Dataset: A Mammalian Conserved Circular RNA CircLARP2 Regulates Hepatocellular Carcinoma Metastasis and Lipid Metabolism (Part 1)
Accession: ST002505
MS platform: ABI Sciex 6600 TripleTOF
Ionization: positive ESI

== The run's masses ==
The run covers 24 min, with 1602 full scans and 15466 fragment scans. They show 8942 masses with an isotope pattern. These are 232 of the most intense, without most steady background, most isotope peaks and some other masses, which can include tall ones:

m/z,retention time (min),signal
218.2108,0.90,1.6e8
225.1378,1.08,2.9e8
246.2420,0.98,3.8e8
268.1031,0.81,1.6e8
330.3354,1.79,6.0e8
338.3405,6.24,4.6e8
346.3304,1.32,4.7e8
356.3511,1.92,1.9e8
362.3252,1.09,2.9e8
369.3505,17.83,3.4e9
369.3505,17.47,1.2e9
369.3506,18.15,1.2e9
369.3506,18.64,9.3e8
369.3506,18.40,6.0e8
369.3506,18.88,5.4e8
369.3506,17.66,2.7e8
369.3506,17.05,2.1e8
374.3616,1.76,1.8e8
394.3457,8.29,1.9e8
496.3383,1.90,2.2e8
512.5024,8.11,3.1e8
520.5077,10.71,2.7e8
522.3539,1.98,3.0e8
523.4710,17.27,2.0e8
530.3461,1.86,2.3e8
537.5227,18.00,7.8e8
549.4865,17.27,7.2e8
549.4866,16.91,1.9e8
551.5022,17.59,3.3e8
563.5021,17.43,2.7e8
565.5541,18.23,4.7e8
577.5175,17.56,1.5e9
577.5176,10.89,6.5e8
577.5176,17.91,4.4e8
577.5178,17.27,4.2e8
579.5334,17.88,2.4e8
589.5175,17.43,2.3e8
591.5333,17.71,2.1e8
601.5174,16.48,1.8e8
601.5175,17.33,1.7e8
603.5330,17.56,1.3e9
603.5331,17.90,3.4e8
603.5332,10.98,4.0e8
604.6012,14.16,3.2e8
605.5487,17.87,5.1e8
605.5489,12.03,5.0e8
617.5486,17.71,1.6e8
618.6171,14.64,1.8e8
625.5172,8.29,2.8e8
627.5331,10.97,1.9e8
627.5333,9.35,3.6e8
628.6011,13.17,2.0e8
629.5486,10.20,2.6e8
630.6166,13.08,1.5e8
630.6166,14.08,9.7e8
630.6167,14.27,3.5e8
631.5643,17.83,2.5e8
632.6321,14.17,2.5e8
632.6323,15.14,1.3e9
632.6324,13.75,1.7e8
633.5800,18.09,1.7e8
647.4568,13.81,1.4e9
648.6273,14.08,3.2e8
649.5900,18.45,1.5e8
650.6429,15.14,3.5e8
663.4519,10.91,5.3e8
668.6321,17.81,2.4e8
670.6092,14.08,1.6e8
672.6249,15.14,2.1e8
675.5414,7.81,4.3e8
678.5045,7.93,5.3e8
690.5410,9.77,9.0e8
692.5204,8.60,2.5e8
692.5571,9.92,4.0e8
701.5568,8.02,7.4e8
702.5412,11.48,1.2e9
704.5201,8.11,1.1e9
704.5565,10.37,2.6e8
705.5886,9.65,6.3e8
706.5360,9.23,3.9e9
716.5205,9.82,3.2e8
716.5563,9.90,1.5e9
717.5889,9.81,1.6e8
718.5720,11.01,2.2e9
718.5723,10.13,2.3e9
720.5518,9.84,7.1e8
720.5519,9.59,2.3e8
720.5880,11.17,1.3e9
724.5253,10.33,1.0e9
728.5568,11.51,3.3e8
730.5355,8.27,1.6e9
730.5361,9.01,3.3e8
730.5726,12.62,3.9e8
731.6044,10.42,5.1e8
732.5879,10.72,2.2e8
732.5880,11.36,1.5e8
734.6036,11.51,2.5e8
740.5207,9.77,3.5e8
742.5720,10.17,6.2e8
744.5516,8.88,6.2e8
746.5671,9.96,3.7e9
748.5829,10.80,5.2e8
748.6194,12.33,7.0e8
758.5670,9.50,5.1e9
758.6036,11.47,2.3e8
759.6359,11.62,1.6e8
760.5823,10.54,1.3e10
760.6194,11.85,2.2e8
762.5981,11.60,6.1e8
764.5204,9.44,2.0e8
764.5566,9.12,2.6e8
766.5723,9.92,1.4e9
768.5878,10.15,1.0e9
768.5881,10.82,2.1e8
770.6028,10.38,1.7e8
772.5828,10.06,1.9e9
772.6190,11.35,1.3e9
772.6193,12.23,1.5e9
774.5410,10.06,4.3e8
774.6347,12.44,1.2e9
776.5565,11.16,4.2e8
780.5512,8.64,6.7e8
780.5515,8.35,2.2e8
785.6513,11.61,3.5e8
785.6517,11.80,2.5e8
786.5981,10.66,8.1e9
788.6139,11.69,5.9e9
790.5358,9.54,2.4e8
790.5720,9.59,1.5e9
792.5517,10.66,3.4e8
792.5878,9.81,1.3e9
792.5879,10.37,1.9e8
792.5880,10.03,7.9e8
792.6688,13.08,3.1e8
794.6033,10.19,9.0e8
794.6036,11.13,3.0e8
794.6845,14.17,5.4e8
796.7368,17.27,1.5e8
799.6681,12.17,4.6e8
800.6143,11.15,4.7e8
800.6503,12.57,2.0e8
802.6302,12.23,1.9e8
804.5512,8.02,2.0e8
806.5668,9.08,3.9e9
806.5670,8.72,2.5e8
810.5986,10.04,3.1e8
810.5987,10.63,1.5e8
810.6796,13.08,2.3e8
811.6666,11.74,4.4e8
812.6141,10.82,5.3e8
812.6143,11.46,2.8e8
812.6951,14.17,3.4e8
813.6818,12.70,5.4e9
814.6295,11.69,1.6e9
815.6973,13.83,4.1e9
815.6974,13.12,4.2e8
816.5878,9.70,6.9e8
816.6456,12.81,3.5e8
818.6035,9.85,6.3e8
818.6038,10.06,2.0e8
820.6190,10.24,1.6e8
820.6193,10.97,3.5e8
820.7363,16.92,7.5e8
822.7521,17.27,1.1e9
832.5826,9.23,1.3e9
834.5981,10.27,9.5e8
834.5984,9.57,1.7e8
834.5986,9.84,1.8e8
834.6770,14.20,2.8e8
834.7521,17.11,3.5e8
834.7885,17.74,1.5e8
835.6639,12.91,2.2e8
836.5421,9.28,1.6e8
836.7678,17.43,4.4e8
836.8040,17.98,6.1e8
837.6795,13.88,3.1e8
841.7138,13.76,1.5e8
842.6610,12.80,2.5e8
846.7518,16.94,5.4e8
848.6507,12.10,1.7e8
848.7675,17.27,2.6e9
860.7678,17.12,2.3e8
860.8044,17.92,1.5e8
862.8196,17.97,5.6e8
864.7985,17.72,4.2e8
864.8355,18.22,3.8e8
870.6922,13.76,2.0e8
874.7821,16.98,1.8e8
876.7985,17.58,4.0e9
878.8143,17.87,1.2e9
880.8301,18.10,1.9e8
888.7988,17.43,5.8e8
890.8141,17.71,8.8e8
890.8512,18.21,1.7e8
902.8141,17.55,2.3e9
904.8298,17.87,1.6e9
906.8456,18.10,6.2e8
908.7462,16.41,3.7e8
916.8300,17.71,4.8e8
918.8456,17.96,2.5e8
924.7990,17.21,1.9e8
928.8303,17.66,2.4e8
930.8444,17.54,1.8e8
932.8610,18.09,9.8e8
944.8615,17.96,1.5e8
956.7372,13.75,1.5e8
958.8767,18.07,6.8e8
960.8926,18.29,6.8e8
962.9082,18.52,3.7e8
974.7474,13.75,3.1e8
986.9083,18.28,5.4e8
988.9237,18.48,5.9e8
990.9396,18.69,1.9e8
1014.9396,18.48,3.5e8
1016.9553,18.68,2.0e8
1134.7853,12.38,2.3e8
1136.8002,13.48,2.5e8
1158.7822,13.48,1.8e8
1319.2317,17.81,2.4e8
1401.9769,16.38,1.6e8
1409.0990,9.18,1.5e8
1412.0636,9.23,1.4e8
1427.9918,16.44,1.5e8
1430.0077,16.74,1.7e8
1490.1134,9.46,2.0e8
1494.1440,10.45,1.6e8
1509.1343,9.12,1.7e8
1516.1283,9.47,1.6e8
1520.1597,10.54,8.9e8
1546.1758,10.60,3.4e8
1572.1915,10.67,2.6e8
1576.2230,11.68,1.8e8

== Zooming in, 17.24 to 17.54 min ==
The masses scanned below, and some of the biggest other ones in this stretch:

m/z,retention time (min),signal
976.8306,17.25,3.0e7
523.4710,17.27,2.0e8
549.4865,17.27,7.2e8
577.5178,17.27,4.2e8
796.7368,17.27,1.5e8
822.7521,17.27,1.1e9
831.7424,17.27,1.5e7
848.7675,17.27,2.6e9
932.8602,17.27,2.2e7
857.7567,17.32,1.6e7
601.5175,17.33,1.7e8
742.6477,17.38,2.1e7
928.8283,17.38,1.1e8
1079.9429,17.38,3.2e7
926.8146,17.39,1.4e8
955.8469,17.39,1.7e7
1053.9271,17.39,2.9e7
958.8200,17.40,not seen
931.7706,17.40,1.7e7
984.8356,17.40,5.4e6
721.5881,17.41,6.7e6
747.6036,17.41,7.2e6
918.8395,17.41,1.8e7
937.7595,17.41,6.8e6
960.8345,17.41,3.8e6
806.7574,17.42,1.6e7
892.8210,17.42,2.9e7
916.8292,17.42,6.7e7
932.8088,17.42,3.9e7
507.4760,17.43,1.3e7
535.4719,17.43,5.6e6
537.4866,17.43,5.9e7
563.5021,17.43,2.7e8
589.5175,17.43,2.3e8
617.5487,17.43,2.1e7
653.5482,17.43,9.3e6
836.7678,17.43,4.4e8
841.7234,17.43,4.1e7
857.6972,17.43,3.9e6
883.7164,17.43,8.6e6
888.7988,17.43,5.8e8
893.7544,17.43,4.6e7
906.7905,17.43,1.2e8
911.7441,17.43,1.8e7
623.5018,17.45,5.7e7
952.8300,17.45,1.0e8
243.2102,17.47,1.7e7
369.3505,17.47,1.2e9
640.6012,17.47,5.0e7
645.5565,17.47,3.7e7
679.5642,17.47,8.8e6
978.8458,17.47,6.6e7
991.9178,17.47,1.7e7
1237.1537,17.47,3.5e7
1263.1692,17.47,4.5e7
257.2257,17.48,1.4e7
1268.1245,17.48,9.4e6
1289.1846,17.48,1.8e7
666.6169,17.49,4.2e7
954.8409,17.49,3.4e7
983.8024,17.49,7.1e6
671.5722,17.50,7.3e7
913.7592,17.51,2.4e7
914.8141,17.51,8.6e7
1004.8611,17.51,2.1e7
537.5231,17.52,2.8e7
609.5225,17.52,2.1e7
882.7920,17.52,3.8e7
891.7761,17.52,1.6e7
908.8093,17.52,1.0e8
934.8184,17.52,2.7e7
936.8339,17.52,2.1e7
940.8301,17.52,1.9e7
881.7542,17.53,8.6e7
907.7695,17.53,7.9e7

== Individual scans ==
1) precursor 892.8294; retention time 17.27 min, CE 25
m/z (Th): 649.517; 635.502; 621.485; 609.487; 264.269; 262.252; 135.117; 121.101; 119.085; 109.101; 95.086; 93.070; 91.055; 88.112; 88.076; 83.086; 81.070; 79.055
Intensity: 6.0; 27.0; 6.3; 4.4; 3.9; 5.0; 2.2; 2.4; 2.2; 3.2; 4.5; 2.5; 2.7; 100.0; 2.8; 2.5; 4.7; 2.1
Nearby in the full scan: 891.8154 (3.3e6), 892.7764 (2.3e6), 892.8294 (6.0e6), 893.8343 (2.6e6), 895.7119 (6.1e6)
Tentative composition C56H110NO6+. Confidence 0.90. Likely class: Glycerolipids.
Annotated peaks:
81.070: C6H9+
95.086: C7H11+
262.252: C18H32N+

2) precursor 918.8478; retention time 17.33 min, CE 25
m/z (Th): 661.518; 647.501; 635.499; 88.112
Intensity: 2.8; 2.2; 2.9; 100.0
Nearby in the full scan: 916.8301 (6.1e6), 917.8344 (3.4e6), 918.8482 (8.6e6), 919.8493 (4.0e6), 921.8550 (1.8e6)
Tentative composition C58H112NO6+. Confidence 0.75.

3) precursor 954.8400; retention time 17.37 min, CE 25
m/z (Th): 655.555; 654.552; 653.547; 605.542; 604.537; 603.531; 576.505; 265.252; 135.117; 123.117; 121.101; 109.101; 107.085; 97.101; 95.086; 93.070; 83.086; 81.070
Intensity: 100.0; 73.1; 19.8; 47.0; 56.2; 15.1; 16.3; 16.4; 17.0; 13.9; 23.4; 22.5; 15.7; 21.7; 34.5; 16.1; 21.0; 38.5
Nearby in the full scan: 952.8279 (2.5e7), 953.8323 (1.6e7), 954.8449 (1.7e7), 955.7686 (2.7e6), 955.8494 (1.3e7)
Tentative composition C61H110NO6+. Confidence 0.86. Likely class: Glycerolipids. The selected precursor is its M+2 isotope peak.

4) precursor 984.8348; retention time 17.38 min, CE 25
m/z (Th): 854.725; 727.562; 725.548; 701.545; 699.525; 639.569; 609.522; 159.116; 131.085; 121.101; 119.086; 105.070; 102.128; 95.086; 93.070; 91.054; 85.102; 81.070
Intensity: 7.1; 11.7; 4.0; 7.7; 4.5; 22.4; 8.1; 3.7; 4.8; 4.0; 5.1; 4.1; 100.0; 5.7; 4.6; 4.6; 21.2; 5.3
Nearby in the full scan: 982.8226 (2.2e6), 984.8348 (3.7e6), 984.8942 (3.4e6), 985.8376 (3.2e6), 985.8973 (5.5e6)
Tentative composition C60H115KNO6+. Another ion of the same compound would help confirm this. Confidence 0.69.
Annotated peaks:
81.070: C6H9+
85.102: C6H13+
91.054: C7H7+
93.070: C7H9+
95.086: C7H11+
102.128: C6H16N+
105.070: C8H9+
119.086: C9H11+
121.101: C9H13+
131.085: C10H11+
609.522: C36H74KO4+
727.562: C44H80KO5+

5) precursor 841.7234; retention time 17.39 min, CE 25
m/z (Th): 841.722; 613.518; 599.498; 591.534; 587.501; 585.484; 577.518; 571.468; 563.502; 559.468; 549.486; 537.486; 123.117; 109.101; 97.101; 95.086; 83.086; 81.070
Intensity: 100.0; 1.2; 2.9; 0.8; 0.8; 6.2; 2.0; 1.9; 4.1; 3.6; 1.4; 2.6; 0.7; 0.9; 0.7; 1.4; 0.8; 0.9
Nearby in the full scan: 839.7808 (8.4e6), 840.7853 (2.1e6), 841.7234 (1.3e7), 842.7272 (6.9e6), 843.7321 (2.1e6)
Ion C52H98NaO6+, likely [M+Na]+ of C52H98O6; structure open. Confidence 0.90. Likely class: Glycerolipids.
Annotated peaks:
81.070: C6H9+
83.086: C6H11+
95.086: C7H11+
97.101: C7H13+
109.101: C8H13+
123.117: C9H15+
549.486: C33H66NaO4+
559.468: C34H64NaO4+
563.502: C34H68NaO4+
585.484: C36H66NaO4+
587.501: C36H68NaO4+
613.518: C38H70NaO4+
841.722: C52H98NaO6+ precursor

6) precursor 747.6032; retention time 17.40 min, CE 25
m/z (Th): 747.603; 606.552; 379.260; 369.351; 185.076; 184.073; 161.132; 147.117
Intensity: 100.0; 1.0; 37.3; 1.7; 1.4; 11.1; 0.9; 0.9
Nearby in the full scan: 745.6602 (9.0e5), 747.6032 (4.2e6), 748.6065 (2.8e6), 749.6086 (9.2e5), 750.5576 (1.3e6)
Tentatively the lipid CE 24:6 (C51H80O2, [M+Na]+). Confidence 0.66.
Annotated peaks:
369.351: C27H45+
379.260: C24H36NaO2+
747.603: C51H80NaO2+ precursor

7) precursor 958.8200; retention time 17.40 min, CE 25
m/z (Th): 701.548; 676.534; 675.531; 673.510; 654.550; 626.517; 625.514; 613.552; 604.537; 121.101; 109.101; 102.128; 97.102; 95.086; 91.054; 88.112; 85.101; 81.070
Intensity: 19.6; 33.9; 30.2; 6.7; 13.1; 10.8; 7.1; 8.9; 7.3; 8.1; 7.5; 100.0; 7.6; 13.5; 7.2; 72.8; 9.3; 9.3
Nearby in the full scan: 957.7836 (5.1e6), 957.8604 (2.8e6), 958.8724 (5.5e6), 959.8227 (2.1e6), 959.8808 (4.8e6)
Composition C63H108NO5+; not identified further. Another ion of the same compound would help confirm this. Confidence 0.90.
Annotated peaks:
81.070: C6H9+
85.101: C6H13+
88.112: C5H14N+
91.054: C7H7+
95.086: C7H11+
97.102: C7H13+
102.128: C6H16N+
109.101: C8H13+
121.101: C9H13+

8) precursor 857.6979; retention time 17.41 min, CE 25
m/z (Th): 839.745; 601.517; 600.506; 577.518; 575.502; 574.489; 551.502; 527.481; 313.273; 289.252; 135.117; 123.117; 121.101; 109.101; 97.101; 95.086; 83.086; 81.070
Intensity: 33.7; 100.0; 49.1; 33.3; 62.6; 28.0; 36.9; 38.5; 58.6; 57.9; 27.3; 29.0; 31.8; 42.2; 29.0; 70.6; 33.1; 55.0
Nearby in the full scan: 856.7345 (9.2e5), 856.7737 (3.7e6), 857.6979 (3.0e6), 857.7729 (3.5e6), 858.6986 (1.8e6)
Comes out with scan 5, and the two masses fit one molecule, C52H98O6, as [M+Na]+ there and [M+K]+ here. So this ion is probably C52H98KO6+.
Annotated peaks:
81.070: C6H9+
83.086: C6H11+
95.086: C7H11+
97.101: C7H13+
109.101: C8H13+
121.101: C9H13+
123.117: C9H15+
135.117: C10H15+
289.252: C20H33O+
313.273: C19H37O3+
527.481: C36H63O2+
575.502: C37H67O4+
577.518: C37H69O4+
601.517: C39H69O4+

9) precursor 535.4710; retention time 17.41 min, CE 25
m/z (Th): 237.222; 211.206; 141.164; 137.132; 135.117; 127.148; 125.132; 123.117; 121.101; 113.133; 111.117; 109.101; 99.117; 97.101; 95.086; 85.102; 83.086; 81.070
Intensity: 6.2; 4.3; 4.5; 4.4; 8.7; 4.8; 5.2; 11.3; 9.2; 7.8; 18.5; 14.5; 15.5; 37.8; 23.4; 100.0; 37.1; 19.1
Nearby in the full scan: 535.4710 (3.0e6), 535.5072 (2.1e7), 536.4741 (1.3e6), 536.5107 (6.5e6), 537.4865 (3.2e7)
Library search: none. Candidate ion formulas, none certain: C34H63O4+, score 0.93. Under C34H63O4+: fragment formulas: 237.222 C16H29O+, 211.206 C14H27O+, 141.164 C10H21+, 137.132 C10H17+, 135.117 C10H15+, 127.148 C9H19+, 125.132 C9H17+, 123.117 C9H15+, 121.101 C9H13+, 113.133 C8H17+, 111.117 C8H15+, 109.101 C8H13+, 99.117 C7H15+, 97.101 C7H13+, 95.086 C7H11+, 85.102 C6H13+, 83.086 C6H11+, 81.070 C6H9+. The spectrum may be mixed.

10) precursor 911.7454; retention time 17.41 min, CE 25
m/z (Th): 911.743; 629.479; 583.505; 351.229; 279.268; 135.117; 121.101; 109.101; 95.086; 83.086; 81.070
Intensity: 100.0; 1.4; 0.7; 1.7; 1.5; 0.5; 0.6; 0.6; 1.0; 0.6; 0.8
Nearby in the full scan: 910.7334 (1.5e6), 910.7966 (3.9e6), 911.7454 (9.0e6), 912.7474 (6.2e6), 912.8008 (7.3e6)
Tentative composition C59H100NaO5+. Confidence 0.51.
Annotated peaks:
81.070: C6H9+
83.086: C6H11+
95.086: C7H11+
109.101: C8H13+
121.101: C9H13+
135.117: C10H15+
279.268: C19H35O+
351.229: C22H32NaO2+
583.505: C37H68NaO3+
911.743: C59H100NaO5+ precursor

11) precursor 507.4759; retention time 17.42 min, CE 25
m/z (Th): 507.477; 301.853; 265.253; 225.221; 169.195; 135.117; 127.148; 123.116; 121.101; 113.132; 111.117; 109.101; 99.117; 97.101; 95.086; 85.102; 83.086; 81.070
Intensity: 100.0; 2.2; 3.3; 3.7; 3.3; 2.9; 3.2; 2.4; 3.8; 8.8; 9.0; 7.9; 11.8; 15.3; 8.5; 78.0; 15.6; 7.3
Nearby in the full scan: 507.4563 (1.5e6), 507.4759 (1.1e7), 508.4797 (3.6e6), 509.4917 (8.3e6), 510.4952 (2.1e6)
Tentative composition C33H63O3+. Confidence 0.89.
Annotated peaks:
81.070: C6H9+
83.086: C6H11+
85.102: C6H13+
95.086: C7H11+
97.101: C7H13+
99.117: C7H15+
109.101: C8H13+
111.117: C8H15+
113.132: C8H17+
121.101: C9H13+
127.148: C9H19+
169.195: C12H25+
225.221: C15H29O+
265.253: C18H33O+
507.477: C33H63O3+ precursor

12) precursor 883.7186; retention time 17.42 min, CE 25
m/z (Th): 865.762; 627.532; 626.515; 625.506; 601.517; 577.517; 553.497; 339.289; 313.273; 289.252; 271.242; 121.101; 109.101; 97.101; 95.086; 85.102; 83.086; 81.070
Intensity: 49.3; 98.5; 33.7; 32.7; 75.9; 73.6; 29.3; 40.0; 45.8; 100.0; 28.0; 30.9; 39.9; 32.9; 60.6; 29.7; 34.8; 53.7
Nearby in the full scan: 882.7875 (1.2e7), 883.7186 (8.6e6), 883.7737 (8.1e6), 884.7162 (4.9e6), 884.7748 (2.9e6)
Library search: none. No formula scored well. Fragments with one fitting formula: 121.101 C9H13+, 109.101 C8H13+, 97.101 C7H13+, 95.086 C7H11+, 85.102 C6H13+, 83.086 C6H11+, 81.070 C6H9+.

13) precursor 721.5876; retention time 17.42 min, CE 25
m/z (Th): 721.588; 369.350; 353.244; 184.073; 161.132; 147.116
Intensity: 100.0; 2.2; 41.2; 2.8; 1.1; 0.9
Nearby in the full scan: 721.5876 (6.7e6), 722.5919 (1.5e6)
Tentatively the lipid CE 22:5 (C49H78O2, [M+Na]+). Confidence 0.66.
Annotated peaks:
353.244: C22H34NaO2+
721.588: C49H78NaO2+ precursor

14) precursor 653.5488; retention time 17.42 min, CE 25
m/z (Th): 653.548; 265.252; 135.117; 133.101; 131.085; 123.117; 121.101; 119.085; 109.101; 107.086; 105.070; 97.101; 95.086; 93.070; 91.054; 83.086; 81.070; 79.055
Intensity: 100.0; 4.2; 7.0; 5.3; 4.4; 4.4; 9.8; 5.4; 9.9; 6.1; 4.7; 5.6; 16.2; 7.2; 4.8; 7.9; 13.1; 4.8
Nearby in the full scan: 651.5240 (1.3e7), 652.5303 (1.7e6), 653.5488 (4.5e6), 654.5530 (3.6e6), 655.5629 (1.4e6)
Tentative composition C43H73O4+. Confidence 0.88. Likely class: Glycerolipids.
Annotated peaks:
79.055: C6H7+
81.070: C6H9+
83.086: C6H11+
91.054: C7H7+
93.070: C7H9+
95.086: C7H11+
97.101: C7H13+
105.070: C8H9+
107.086: C8H11+
109.101: C8H13+
119.085: C9H11+
121.101: C9H13+
123.117: C9H15+
131.085: C10H11+
133.101: C10H13+
135.117: C10H15+
265.252: C18H33O+
653.548: C43H73O4+ precursor

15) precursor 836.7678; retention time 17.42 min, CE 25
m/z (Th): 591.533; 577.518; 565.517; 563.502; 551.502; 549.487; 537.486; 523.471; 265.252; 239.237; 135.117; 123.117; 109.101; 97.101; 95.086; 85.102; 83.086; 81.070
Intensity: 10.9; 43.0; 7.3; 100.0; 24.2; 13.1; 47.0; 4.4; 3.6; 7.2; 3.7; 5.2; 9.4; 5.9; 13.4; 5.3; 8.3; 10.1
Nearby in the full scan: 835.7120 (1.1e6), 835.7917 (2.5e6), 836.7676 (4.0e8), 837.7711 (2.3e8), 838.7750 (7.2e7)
Comes out with scan 5, and the two masses fit one molecule, C52H98O6, as [M+Na]+ there and [M+NH4]+ here. [M+NH4]+ of TG 49:1, C52H98O6 (rule-based lipid annotation).
Annotated peaks:
81.070: C6H9+
83.086: C6H11+
85.102: C6H13+
95.086: C7H11+
97.101: C7H13+
109.101: C8H13+
123.117: C9H15+
239.237: C16H31O+
523.471: C33H63O4+
549.487: C35H65O4+
551.502: C35H67O4+
563.502: C36H67O4+
577.518: C37H69O4+
591.533: C38H71O4+

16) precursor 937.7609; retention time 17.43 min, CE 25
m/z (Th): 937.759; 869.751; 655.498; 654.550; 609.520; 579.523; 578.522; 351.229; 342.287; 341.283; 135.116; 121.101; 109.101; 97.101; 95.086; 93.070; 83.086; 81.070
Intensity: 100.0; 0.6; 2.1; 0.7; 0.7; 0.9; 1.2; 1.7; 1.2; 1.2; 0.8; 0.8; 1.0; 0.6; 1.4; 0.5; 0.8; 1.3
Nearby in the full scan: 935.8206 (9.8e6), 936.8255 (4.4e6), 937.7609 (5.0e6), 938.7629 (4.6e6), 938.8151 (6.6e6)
Tentative composition C58H106KO6+. Another ion of the same compound would help confirm this.

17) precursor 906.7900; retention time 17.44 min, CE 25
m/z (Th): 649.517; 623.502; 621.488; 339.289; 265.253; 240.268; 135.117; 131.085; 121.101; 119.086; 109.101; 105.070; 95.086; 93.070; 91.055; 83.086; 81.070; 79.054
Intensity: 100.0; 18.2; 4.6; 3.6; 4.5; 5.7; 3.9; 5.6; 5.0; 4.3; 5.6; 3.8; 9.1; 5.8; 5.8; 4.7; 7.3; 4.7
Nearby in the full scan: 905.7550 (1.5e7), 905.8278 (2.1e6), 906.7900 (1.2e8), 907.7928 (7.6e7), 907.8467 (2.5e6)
Tentative composition C59H104NO5+. Another ion of the same compound would help confirm this. Confidence 0.84.
Annotated peaks:
79.054: C6H7+
81.070: C6H9+
83.086: C6H11+
91.055: C7H7+
93.070: C7H9+
95.086: C7H11+
109.101: C8H13+
119.086: C9H11+
121.101: C9H13+
131.085: C10H11+
265.253: C18H33O+
621.488: C41H65O4+
623.502: C41H67O4+
649.517: C43H69O4+

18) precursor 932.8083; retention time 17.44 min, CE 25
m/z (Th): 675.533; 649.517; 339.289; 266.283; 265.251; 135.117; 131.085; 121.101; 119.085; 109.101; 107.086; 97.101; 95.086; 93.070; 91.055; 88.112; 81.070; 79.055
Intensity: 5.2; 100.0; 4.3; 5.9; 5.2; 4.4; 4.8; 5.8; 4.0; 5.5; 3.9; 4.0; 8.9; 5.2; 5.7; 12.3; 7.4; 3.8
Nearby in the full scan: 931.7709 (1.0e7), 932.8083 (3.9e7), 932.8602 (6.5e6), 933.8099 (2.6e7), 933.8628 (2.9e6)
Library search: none. No formula scored well. Fragments with one fitting formula: 121.101 C9H13+, 109.101 C8H13+, 95.086 C7H11+, 93.070 C7H9+, 91.055 C7H7+, 88.112 C5H14N+, 81.070 C6H9+.

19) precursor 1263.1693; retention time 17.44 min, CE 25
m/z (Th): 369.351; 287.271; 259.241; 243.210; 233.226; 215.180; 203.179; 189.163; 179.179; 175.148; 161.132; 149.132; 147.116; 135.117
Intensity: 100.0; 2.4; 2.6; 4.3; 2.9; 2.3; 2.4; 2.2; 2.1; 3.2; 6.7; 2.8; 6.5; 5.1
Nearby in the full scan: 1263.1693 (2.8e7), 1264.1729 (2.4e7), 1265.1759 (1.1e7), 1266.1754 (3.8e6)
[2M+NH4]+ of CE 16:1, C43H74O2. Another ion of the same compound would help confirm this. Confidence 0.91.
Annotated peaks:
135.117: C10H15+
147.116: C11H15+
161.132: C12H17+
243.210: C18H27+
369.351: C27H45+

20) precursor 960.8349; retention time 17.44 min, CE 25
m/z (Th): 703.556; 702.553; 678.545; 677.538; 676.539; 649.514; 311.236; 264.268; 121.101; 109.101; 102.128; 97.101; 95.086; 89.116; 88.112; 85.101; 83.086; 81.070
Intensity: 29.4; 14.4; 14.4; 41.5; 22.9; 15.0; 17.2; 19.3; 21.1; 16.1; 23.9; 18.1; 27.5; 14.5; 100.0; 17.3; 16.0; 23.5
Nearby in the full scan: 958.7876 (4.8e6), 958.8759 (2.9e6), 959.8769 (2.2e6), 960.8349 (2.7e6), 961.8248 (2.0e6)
Tentative composition C63H110NO5+. Another ion of the same compound would help confirm this. Confidence 0.88.
Annotated peaks:
81.070: C6H9+
83.086: C6H11+
85.101: C6H13+
88.112: C5H14N+
95.086: C7H11+
97.101: C7H13+
102.128: C6H16N+
109.101: C8H13+
121.101: C9H13+
264.268: C18H34N+
311.236: C22H31O+
677.538: C44H71NO4+•
678.545: C44H72NO4+

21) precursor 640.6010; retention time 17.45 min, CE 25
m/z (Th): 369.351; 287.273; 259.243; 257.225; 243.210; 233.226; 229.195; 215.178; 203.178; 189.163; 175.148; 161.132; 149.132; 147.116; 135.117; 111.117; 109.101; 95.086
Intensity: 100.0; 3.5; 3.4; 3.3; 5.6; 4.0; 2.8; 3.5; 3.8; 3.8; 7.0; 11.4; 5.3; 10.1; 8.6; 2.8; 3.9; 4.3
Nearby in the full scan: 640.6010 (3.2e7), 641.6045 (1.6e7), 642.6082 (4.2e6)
Elutes with scan 19, and together they fit one molecule, C43H74O2, as [2M+NH4]+ there and [M+NH4]+ here. [M+NH4]+ of CE 16:1, C43H74O2 (rule-based lipid annotation). Double-bond position and branching are not determined.
Annotated peaks:
95.086: C7H11+
135.117: C10H15+
147.116: C11H15+
149.132: C11H17+
161.132: C12H17+
175.148: C13H19+
233.226: C17H29+
243.210: C18H27+
369.351: C27H45+

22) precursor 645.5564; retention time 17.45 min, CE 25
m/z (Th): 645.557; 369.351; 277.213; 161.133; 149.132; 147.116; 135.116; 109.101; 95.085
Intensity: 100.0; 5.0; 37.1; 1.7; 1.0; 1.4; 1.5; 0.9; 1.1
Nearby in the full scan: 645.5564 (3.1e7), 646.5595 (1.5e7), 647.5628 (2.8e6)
Tentatively the lipid CE 16:1 (C43H74O2, [M+Na]+). Confidence 0.62.
Annotated peaks:
135.116: C10H15+
161.133: C12H17+
277.213: C16H30NaO2+
369.351: C27H45+
645.557: C43H74NaO2+ precursor

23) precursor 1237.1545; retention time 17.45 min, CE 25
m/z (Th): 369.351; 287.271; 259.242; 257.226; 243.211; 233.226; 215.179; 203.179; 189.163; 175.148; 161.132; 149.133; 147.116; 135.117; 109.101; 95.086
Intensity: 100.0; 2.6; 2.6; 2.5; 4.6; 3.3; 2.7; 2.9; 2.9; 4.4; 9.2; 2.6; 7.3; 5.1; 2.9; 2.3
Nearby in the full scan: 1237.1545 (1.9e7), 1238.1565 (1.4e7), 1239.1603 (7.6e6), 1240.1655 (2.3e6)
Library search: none. No formula scored well. Fragments with one fitting formula: 161.132 C12H17+, 147.116 C11H15+, 135.117 C10H15+.

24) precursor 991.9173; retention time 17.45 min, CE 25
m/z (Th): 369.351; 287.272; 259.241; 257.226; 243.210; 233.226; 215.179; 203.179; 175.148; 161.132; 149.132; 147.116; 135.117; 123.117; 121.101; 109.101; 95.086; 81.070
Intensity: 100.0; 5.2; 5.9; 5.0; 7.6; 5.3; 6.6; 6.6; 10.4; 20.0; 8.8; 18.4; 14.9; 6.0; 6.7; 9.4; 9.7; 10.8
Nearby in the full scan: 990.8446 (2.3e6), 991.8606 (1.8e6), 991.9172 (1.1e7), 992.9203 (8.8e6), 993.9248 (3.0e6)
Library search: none. No formula scored well. Fragments with one fitting formula: 161.132 C12H17+, 149.132 C11H17+, 147.116 C11H15+, 135.117 C10H15+, 123.117 C9H15+, 121.101 C9H13+, 109.101 C8H13+, 95.086 C7H11+, 81.070 C6H9+.

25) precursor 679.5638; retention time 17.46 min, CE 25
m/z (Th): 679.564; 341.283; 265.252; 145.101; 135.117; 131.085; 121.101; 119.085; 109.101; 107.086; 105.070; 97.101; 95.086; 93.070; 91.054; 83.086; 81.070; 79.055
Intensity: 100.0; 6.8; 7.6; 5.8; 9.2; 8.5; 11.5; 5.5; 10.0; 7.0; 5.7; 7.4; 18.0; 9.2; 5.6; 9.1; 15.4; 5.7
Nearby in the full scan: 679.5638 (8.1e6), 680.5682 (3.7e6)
Ion C45H75O4+, likely [M+H-H2O]+ of C45H76O5; structure open. Confidence 0.80.
Annotated peaks:
79.055: C6H7+
81.070: C6H9+
83.086: C6H11+
91.054: C7H7+
93.070: C7H9+
95.086: C7H11+
97.101: C7H13+
105.070: C8H9+
107.086: C8H11+
109.101: C8H13+
119.085: C9H11+
121.101: C9H13+
131.085: C10H11+
135.117: C10H15+
145.101: C11H13+
265.252: C18H33O+
341.283: C24H37O+
679.564: C45H75O4+ precursor

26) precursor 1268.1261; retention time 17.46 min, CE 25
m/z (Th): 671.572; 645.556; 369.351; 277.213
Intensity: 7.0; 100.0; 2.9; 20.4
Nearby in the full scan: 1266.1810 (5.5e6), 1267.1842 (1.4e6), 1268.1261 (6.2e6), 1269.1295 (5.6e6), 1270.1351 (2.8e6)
Elutes with scan 19, and together they fit one molecule, C43H74O2, as [2M+NH4]+ there and [2M+Na]+ here. That would make the ion C86H148NaO4+.

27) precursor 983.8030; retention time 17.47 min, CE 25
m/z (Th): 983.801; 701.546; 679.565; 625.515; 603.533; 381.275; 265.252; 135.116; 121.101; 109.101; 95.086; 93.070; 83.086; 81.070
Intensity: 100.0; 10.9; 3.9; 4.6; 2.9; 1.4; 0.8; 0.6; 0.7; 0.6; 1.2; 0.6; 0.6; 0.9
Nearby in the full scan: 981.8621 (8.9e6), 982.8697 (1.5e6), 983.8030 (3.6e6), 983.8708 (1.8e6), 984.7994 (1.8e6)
Tentative composition C63H108NaO6+.
Annotated peaks:
81.070: C6H9+
83.086: C6H11+
93.070: C7H9+
95.086: C7H11+
109.101: C8H13+
121.101: C9H13+
135.116: C10H15+
265.252: C18H33O+
381.275: C24H38NaO2+
625.515: C39H70NaO4+
701.546: C45H74NaO4+
983.801: C63H108NaO6+ precursor

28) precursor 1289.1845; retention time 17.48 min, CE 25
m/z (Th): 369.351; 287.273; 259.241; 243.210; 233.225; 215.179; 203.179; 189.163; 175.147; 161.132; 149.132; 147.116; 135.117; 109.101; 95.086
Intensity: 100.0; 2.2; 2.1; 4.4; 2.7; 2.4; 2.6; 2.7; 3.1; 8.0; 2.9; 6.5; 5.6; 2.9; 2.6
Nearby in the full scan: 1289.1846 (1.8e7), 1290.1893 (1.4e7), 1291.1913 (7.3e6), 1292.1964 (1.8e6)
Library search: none. No formula scored well. Fragments with one fitting formula: 161.132 C12H17+, 147.116 C11H15+, 135.117 C10H15+.

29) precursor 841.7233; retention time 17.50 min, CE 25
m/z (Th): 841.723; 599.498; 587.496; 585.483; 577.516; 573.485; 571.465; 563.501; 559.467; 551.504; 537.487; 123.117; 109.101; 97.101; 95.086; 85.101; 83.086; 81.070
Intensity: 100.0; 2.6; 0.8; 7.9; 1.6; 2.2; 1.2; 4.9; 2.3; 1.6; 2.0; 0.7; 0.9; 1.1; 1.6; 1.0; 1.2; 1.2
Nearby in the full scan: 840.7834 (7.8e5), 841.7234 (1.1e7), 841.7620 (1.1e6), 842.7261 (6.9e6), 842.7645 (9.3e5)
Appears at about the same time as scan 15, and together they fit one molecule, C52H98O6, as [M+NH4]+ there and [M+Na]+ here. So this ion is probably C52H98NaO6+.
Annotated peaks:
81.070: C6H9+
83.086: C6H11+
85.101: C6H13+
95.086: C7H11+
97.101: C7H13+
109.101: C8H13+
123.117: C9H15+
551.504: C35H67O4+
563.501: C34H68NaO4+
573.485: C35H66NaO4+
577.516: C35H70NaO4+
841.723: C52H98NaO6+ precursor

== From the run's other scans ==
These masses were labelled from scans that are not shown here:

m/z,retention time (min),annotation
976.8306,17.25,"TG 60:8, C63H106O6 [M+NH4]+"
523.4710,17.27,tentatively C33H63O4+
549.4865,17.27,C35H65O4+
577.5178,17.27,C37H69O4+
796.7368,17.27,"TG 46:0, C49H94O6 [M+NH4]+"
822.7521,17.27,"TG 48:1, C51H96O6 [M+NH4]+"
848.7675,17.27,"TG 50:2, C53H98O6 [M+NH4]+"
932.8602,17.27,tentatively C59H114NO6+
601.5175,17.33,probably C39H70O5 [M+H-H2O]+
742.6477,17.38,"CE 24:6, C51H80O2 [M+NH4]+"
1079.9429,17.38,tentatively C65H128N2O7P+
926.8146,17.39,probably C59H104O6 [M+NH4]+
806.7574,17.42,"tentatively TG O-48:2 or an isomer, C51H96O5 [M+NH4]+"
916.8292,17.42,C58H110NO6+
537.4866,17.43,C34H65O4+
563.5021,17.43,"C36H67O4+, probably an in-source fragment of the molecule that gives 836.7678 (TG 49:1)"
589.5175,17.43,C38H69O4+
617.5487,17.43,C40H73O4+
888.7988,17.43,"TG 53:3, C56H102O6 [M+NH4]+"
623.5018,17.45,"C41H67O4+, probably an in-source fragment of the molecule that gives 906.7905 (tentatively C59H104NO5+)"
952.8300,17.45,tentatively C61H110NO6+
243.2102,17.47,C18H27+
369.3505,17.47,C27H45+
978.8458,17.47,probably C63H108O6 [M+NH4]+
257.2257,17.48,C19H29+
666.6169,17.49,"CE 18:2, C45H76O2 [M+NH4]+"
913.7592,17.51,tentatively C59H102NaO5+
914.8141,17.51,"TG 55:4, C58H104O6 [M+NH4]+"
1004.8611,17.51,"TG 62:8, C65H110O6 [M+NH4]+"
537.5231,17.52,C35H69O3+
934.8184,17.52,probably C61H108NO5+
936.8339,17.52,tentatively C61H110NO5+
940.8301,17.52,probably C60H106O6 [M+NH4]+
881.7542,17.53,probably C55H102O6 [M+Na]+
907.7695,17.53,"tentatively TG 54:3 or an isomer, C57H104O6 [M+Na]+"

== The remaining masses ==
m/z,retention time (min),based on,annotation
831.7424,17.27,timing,probably [M+H]+ of the molecule that gives 848.7675 (TG 50:2)
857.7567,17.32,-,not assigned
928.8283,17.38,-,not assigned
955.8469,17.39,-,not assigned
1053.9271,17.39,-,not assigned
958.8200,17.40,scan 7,"probably C63H108NO5+ (not in the survey scan, so doubtful)"
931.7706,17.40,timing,probably [M+Na]+ of the molecule that gives 926.8146 (C59H104O6)
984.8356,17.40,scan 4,tentatively C60H115KNO6+
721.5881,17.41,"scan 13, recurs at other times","tentatively CE 22:5, C49H78O2 [M+Na]+ (perhaps background, or a peak's tail)"
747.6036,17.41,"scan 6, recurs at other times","tentatively CE 24:6, C51H80O2 [M+Na]+ (perhaps background, or a peak's tail)"
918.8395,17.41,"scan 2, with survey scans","probably an isotope peak of 916.8292, and not the ion that its scan alone suggests"
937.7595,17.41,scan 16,tentatively C58H106KO6+
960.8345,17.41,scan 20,tentatively C63H110NO5+
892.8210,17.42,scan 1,tentatively C56H110NO6+
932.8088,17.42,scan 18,not assigned
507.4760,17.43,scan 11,tentatively C33H63O3+
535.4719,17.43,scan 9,not assigned
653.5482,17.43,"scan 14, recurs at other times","tentatively C43H73O4+ (perhaps background, or a peak's tail)"
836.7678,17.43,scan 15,"TG 49:1, C52H98O6 [M+NH4]+"
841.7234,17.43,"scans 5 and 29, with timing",probably [M+Na]+ of the molecule that gives 836.7678 (TG 49:1)
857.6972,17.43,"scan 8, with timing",probably [M+K]+ of the molecule that gives 836.7678 (TG 49:1)
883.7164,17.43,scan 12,not assigned
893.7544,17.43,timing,probably [M+Na]+ of the molecule that gives 888.7988 (TG 53:3)
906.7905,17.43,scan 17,tentatively C59H104NO5+
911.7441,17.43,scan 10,tentatively C59H100NaO5+
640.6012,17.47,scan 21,"CE 16:1, C43H74O2 [M+NH4]+"
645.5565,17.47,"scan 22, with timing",probably [M+Na]+ of the molecule that gives 640.6012 (CE 16:1)
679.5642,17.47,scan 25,probably C45H76O5 [M+H-H2O]+
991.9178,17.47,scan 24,not assigned
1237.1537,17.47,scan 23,not assigned
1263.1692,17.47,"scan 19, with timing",probably [2M+NH4]+ of the molecule that gives 640.6012 (CE 16:1)
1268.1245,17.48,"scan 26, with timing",probably [2M+Na]+ of the molecule that gives 640.6012 (CE 16:1)
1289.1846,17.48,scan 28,not assigned
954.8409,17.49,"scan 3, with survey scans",probably an isotope peak of 952.8300
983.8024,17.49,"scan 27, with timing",probably [M+Na]+ of the molecule that gives 978.8458 (C63H108O6)
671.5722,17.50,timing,probably [M+Na]+ of the molecule that gives 666.6169 (CE 18:2)
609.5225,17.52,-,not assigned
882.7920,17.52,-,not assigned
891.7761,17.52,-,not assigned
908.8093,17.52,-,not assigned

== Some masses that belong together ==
- At 17.27 min, 2 masses probably come from one molecule, TG 50:2 (C53H98O6): 848.7675 [M+NH4]+ and 831.7424 [M+H]+.
- At 17.39 min, 2 masses probably come from one molecule, C59H104O6: 926.8146 [M+NH4]+ and 931.7706 [M+Na]+.
- At 17.43 min, 4 masses probably come from one molecule, TG 49:1 (C52H98O6): 836.7678 [M+NH4]+, 841.7234 [M+Na]+, 857.6972 [M+K]+ and 563.5021 fragment.
- At 17.43 min, 2 masses probably come from one molecule, TG 53:3 (C56H102O6): 888.7988 [M+NH4]+ and 893.7544 [M+Na]+.
- At 17.47 min, 4 masses probably come from one molecule, CE 16:1 (C43H74O2): 640.6012 [M+NH4]+, 645.5565 [M+Na]+, 1268.1245 [2M+Na]+ and 1263.1692 [2M+NH4]+.
- At 17.47 min, 2 masses probably come from one molecule, C63H108O6: 978.8458 [M+NH4]+ and 983.8024 [M+Na]+.
- At 17.49 min, 2 masses probably come from one molecule, CE 18:2 (C45H76O2): 666.6169 [M+NH4]+ and 671.5722 [M+Na]+.